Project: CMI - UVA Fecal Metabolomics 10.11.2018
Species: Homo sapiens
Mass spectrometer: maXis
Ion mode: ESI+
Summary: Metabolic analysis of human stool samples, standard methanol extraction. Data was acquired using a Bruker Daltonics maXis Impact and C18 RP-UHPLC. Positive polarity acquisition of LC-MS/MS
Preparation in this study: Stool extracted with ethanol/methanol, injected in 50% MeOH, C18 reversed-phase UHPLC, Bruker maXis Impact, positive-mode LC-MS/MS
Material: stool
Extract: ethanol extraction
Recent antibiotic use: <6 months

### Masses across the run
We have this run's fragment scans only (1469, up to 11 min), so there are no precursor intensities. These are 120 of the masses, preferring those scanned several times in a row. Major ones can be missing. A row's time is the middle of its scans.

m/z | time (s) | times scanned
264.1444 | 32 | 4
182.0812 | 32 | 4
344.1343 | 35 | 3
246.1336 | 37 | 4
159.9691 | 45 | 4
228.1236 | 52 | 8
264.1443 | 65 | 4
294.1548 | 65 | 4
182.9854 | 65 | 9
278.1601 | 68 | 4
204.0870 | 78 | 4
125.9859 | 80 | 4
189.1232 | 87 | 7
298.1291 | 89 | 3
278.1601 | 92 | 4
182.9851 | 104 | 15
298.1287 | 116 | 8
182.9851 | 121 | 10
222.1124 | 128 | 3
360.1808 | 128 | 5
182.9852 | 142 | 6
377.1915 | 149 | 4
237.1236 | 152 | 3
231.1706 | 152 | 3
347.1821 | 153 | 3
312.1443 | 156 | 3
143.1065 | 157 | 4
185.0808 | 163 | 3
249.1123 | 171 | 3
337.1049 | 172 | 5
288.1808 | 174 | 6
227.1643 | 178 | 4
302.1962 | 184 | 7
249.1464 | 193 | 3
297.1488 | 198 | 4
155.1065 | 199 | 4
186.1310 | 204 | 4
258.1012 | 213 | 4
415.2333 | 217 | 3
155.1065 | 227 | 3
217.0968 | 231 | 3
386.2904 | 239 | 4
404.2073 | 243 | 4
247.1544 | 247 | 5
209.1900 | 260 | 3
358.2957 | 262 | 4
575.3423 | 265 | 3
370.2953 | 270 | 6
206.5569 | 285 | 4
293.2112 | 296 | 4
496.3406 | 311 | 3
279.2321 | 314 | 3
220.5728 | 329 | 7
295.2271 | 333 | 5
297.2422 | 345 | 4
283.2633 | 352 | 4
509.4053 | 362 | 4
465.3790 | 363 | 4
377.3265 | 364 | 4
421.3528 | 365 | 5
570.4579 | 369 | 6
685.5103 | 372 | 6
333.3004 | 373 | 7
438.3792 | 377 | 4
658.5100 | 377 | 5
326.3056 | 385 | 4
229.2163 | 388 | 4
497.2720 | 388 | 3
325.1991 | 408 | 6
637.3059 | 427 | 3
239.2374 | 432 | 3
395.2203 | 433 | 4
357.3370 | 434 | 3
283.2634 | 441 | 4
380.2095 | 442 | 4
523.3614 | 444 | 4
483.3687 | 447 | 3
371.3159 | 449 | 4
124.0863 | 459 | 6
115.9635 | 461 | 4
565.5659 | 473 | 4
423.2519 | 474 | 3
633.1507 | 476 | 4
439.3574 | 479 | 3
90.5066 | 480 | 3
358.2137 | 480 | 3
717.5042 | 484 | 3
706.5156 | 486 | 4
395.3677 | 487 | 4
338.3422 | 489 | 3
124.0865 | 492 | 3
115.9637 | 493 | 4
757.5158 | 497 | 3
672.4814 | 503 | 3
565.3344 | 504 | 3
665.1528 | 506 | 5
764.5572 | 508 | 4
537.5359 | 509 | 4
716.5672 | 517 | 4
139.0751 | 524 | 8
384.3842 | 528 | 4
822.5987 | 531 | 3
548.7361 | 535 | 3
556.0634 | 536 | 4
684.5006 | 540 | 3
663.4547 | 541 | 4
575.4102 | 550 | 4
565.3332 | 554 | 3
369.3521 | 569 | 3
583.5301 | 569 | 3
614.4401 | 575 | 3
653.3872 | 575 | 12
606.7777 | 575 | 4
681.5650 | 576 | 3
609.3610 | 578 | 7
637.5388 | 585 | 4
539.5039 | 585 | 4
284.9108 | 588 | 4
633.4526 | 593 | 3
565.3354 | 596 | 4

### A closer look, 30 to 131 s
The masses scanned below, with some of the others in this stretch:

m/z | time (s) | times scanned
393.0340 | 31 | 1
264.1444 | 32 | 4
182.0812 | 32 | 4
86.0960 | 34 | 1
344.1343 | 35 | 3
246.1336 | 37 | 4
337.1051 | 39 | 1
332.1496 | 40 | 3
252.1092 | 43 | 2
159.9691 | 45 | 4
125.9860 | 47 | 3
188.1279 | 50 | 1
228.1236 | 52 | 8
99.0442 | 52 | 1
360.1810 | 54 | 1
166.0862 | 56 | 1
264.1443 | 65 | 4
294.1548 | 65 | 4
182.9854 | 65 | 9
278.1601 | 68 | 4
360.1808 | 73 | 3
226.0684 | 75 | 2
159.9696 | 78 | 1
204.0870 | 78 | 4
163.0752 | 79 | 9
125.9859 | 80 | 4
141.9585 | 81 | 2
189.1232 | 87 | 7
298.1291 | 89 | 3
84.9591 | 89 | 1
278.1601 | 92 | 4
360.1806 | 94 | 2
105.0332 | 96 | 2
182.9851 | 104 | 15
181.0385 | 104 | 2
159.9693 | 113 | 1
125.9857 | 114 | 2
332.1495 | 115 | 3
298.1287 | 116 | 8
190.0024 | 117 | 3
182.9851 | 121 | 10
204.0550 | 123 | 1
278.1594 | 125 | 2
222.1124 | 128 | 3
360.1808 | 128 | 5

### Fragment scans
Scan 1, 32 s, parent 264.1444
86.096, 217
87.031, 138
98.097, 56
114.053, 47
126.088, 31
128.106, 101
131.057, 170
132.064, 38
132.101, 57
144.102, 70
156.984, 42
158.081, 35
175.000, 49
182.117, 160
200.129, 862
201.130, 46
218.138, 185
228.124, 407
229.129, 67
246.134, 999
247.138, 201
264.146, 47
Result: Ion C11H22NO6+, likely [M+H]+ of C11H21NO6; structure open. (p = 0.96).
Possible structures for C11H21NO6 [M+H]+ (probability):
CC(C)CC(NCC(=O)C(O)C(O)CO)C(=O)O 19%
CC(C)CC(NCC1(O)OCC(O)C1O)C(=O)O (in silico) 11%
CCC(C)C(NCC(=O)C(O)C(O)CO)C(=O)O 4%
something else 66%

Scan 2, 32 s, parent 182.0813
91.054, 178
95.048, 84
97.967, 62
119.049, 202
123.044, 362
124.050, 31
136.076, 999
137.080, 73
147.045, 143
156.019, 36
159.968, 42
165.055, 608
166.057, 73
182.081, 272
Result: Ion formula C9H12NO3+; adduct and structure open. (p = 1.00)

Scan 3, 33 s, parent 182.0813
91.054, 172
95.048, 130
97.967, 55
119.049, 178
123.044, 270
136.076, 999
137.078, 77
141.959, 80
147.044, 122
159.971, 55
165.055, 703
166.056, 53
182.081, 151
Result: Ion formula C9H12NO3+; adduct and structure open. (p = 1.00) Class: Carboxylic acids and derivatives.

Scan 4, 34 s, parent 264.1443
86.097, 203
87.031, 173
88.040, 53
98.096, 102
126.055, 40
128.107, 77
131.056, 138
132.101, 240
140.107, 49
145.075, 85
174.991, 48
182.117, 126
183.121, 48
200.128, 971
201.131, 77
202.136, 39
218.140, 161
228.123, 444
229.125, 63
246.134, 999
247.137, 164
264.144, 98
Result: Ion C11H22NO6+, likely [M+H]+ of C11H21NO6; structure open. (p = 0.96). Class: Carboxylic acids and derivatives.
Possible structures for C11H21NO6 [M+H]+ (probability):
CC(C)CC(NCC(=O)C(O)C(O)CO)C(=O)O 19%
CC(C)CC(NCC1(O)OCC(O)C1O)C(=O)O (in silico) 11%
CCC(C)C(NCC(=O)C(O)C(O)CO)C(=O)O 4%
something else 66%

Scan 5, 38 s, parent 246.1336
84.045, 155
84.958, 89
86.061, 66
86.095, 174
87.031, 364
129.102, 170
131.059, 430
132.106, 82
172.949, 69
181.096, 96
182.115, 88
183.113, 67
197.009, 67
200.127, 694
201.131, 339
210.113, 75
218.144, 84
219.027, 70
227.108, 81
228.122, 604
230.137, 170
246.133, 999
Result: Ion formula C11H20NO5+; adduct and structure open. (p = 0.96) Class: Carboxylic acids and derivatives.

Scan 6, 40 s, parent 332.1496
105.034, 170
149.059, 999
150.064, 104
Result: Peaks explained: 149.059 C9H9O2+, 105.034 C7H5O+. C18H18O5, seen as [M+NH4]+; assigned to Diethylene glycol dibenzoate, O=C(OCCOCCOC(=O)c1ccccc1)c1ccccc1. (p = 0.97). Class: Benzene and substituted derivatives.
Possible structures for C18H18O5 [M+NH4]+ (probability):
Diethylene glycol dibenzoate, O=C(OCCOCCOC(=O)c1ccccc1)c1ccccc1 97%
something else 3%

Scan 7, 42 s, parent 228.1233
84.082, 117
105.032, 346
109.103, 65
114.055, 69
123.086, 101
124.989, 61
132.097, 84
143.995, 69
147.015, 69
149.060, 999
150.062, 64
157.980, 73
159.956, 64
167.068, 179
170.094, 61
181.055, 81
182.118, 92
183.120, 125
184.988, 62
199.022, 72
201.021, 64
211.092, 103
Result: Ion formula C11H18NO4+; adduct and structure open. (p = 0.99).
Possible structures for C11H14O4 [M+NH4]+ (probability):
2-(2-Hydroxyethoxy)ethyl benzoate, O=C(OCCOCCO)c1ccccc1 21%
3-(1,4-dioxaspiro[4.5]dec-7-en-7-yl)prop-2-enoic acid, O=C(O)C=CC1=CCCC2(C1)OCCO2 3%
something else 76%

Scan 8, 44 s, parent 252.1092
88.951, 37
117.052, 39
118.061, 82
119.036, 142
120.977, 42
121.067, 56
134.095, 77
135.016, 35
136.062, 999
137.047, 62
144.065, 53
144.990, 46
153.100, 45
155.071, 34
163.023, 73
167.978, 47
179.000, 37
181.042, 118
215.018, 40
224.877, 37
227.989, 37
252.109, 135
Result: Ion C10H14N5O3+, likely [M+H]+ of C10H13N5O3; structure open. (p = 0.96). Class: Imidazopyrimidines.
Possible structures for C10H13N5O3 [M+H]+ (probability):
cordycepin, Nc1ncnc2c1ncn2C1OC(CO)CC1O 22%
5'-deoxyadenosine, CC1OC(n2cnc3c(N)ncnc32)C(O)C1O 8%
Deoxyadenosine, Nc1ncnc2c1ncn2C1CC(O)C(CO)O1 5%
Oxetanocin A, Nc1ncnc2c1ncn2C1OC(CO)C1CO 5%
something else 60%

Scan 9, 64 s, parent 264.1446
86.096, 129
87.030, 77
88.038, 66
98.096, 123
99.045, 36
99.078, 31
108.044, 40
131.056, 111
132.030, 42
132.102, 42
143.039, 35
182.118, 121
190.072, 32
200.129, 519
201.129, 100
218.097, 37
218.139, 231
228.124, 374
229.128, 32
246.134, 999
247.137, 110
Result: Ion C11H22NO6+, likely [M+H]+ of C11H21NO6; structure open. (p = 0.96). Class: Carboxylic acids and derivatives.
Possible structures for C11H21NO6 [M+H]+ (probability):
CC(C)CC(NCC(=O)C(O)C(O)CO)C(=O)O 19%
CC(C)CC(NCC1(O)OCC(O)C1O)C(=O)O (in silico) 11%
CCC(C)C(NCC(=O)C(O)C(O)CO)C(=O)O 4%
something else 66%

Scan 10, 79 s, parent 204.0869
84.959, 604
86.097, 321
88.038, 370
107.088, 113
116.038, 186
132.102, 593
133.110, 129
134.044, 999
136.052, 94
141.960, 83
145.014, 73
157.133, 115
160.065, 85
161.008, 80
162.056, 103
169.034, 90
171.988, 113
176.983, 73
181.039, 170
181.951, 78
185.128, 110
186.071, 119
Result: Ion C8H14NO5+, likely [M+H]+ of C8H13NO5; structure open. (p = 0.92).
Possible structures for C8H13NO5 [M+H]+ (probability):
2-(butanoylamino)butanedioic acid, CCCC(=O)NC(CC(=O)O)C(=O)O 49%
something else 51%

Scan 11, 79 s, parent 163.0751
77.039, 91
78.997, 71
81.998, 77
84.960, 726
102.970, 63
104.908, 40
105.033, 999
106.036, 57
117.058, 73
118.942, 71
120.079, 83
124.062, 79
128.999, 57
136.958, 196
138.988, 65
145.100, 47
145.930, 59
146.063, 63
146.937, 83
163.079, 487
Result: Ion formula C10H11O2+; adduct and structure open. May be an in-source fragment. (p = 0.99)

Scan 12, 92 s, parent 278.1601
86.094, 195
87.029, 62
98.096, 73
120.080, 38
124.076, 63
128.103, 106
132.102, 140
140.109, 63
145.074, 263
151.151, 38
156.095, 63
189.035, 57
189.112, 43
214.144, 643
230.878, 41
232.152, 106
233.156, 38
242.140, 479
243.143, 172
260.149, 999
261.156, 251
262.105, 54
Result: Peaks explained: 260.149 C12H22NO5+, 214.144 C11H20NO3+, 132.102 C6H14NO2+. Ion C12H24NO6+, likely [M+H]+ of C12H23NO6; structure open. (p = 0.95)

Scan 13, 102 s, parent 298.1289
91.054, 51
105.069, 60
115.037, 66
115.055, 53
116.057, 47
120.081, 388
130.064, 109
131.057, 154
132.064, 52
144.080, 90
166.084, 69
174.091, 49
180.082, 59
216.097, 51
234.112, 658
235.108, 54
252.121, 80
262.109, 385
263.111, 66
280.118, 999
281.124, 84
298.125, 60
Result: Fragments: 280.118 C14H18NO5+, 234.112 C13H16NO3+, 120.081 C8H10N+. Ion C14H20NO6+, likely [M+H]+ of C14H19NO6; structure open. (p = 0.93). Class: Carboxylic acids and derivatives.
Possible structures for C14H19NO6 [M+H]+ (probability):
O=C(O)C(Cc1ccccc1)NCC1(O)OCC(O)C1O 24%
O=C(O)C(Cc1ccccc1)NCC(=O)C(O)C(O)CO 19%
something else 57%

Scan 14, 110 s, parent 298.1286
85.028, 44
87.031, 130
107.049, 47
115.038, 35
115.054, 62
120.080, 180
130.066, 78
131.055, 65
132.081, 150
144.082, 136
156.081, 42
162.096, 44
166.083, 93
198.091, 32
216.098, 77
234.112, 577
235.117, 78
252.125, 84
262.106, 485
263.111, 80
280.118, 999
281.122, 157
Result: Ion C14H20NO6+, likely [M+H]+ of C14H19NO6; structure open. (p = 0.95). Class: Carboxylic acids and derivatives.
Possible structures for C14H19NO6 [M+H]+ (probability):
O=C(O)C(Cc1ccccc1)NCC1(O)OCC(O)C1O 24%
O=C(O)C(Cc1ccccc1)NCC(=O)C(O)C(O)CO 19%
something else 57%

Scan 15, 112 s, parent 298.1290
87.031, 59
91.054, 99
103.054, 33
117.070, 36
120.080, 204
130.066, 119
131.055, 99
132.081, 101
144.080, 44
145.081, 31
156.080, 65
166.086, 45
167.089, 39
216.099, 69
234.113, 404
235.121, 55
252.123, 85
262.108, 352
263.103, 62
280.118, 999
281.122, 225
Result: Fragment formulas: 280.118 C14H18NO5+, 234.113 C13H16NO3+, 132.081 C9H10N+, 130.066 C9H8N+, 120.080 C8H10N+, 91.054 C7H7+. Ion C14H20NO6+, likely [M+H]+ of C14H19NO6; structure open. (p = 0.95). Class: Carboxylic acids and derivatives.
Possible structures for C14H19NO6 [M+H]+ (probability):
O=C(O)C(Cc1ccccc1)NCC1(O)OCC(O)C1O 24%
O=C(O)C(Cc1ccccc1)NCC(=O)C(O)C(O)CO 19%
something else 57%

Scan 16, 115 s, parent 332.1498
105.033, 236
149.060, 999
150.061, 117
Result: C18H18O5, seen as [M+NH4]+; assigned to Diethylene glycol dibenzoate, O=C(OCCOCCOC(=O)c1ccccc1)c1ccccc1. (p = 0.96). Class: Benzene and substituted derivatives.
Possible structures for C18H18O5 [M+NH4]+ (probability):
Diethylene glycol dibenzoate, O=C(OCCOCCOC(=O)c1ccccc1)c1ccccc1 96%
something else 4%

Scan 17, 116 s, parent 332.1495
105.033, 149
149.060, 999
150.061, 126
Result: Ion formula C18H22NO5+; adduct and structure open. This ion alone may not settle the call. (p = 0.93)

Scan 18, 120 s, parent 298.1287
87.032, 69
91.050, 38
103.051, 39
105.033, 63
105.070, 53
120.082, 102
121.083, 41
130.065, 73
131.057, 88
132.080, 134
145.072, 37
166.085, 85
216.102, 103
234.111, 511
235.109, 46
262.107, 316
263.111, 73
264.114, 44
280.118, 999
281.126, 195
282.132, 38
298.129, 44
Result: Ion C14H20NO6+, likely [M+H]+ of C14H19NO6; structure open. (p = 0.93). Class: Carboxylic acids and derivatives.
Possible structures for C14H19NO6 [M+H]+ (probability):
O=C(O)C(Cc1ccccc1)NCC1(O)OCC(O)C1O 24%
O=C(O)C(Cc1ccccc1)NCC(=O)C(O)C(O)CO 19%
something else 57%

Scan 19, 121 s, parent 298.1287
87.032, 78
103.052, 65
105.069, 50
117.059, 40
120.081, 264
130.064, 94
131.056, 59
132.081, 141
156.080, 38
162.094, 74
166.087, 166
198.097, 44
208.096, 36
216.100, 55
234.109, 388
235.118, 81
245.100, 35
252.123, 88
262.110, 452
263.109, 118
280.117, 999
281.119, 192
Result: Ion C14H20NO6+, likely [M+H]+ of C14H19NO6; structure open. (p = 0.94). Class: Carboxylic acids and derivatives.
Possible structures for C14H19NO6 [M+H]+ (probability):
O=C(O)C(Cc1ccccc1)NCC1(O)OCC(O)C1O 24%
O=C(O)C(Cc1ccccc1)NCC(=O)C(O)C(O)CO 19%
something else 57%

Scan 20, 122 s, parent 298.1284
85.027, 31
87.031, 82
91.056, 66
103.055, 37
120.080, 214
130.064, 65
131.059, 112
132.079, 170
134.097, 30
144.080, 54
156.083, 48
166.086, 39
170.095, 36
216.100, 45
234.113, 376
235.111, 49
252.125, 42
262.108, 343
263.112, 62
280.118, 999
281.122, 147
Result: Peaks explained: 280.118 C14H18NO5+, 262.108 C14H16NO4+, 234.113 C13H16NO3+, 144.080 C10H10N+, 120.080 C8H10N+. Ion C14H20NO6+, likely [M+H]+ of C14H19NO6; structure open. (p = 0.95). Class: Carboxylic acids and derivatives.
Possible structures for C14H19NO6 [M+H]+ (probability):
O=C(O)C(Cc1ccccc1)NCC1(O)OCC(O)C1O 24%
O=C(O)C(Cc1ccccc1)NCC(=O)C(O)C(O)CO 19%
something else 57%

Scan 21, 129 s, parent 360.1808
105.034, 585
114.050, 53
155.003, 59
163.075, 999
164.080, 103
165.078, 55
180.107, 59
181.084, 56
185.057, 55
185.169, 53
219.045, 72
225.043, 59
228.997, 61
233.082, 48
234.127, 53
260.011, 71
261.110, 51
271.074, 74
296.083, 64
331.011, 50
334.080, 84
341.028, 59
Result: Ion formula C20H26NO5+; adduct and structure open. (p = 0.99) Class: Benzene and substituted derivatives.

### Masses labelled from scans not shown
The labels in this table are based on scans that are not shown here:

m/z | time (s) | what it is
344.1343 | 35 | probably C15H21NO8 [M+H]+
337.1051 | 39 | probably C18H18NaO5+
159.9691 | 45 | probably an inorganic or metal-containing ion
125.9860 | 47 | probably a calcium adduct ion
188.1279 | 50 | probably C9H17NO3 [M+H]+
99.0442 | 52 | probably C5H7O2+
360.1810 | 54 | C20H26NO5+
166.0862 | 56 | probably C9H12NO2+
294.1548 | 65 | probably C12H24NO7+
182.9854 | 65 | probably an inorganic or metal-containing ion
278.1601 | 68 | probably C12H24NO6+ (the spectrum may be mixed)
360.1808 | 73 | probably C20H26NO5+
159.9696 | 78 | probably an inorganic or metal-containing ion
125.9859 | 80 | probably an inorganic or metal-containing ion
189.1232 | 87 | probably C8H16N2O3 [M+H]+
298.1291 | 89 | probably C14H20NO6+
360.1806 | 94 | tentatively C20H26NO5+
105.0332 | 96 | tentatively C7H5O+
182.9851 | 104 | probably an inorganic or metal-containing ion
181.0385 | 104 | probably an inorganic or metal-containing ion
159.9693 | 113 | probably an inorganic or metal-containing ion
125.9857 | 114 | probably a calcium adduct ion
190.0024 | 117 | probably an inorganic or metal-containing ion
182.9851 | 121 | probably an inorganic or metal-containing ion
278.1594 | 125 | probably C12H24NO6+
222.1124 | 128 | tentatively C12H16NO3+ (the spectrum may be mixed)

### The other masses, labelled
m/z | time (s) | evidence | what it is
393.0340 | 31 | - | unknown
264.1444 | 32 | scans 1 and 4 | probably C11H21NO6 [M+H]+
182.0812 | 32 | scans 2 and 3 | C9H12NO3+
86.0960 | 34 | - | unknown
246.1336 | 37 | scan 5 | C11H20NO5+
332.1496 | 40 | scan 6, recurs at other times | Diethylene glycol dibenzoate, C18H18O5 [M+NH4]+, usually a lab contaminant (perhaps background, or a peak's tail)
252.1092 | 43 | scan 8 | probably C10H13N5O3 [M+H]+
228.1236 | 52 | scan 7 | C11H18NO4+
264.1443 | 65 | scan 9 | probably C11H21NO6 [M+H]+
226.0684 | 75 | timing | probably [M+Na]+ of the molecule that gives 204.0870 (C8H13NO5)
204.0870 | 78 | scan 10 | probably C8H13NO5 [M+H]+
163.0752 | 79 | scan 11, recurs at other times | C10H11O2+ (perhaps background, or a peak's tail)
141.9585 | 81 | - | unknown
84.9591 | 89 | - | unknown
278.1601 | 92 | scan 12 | probably C12H23NO6 [M+H]+
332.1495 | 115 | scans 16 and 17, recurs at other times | Diethylene glycol dibenzoate, C18H18O5 [M+NH4]+, usually a lab contaminant (perhaps background, or a peak's tail)
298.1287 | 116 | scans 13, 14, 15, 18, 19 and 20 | probably C14H19NO6 [M+H]+
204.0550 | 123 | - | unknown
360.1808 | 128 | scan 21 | C20H26NO5+

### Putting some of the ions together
- At 78 s, 2 masses probably come from one molecule, C8H13NO5: 204.0870 [M+H]+ and 226.0684 [M+Na]+.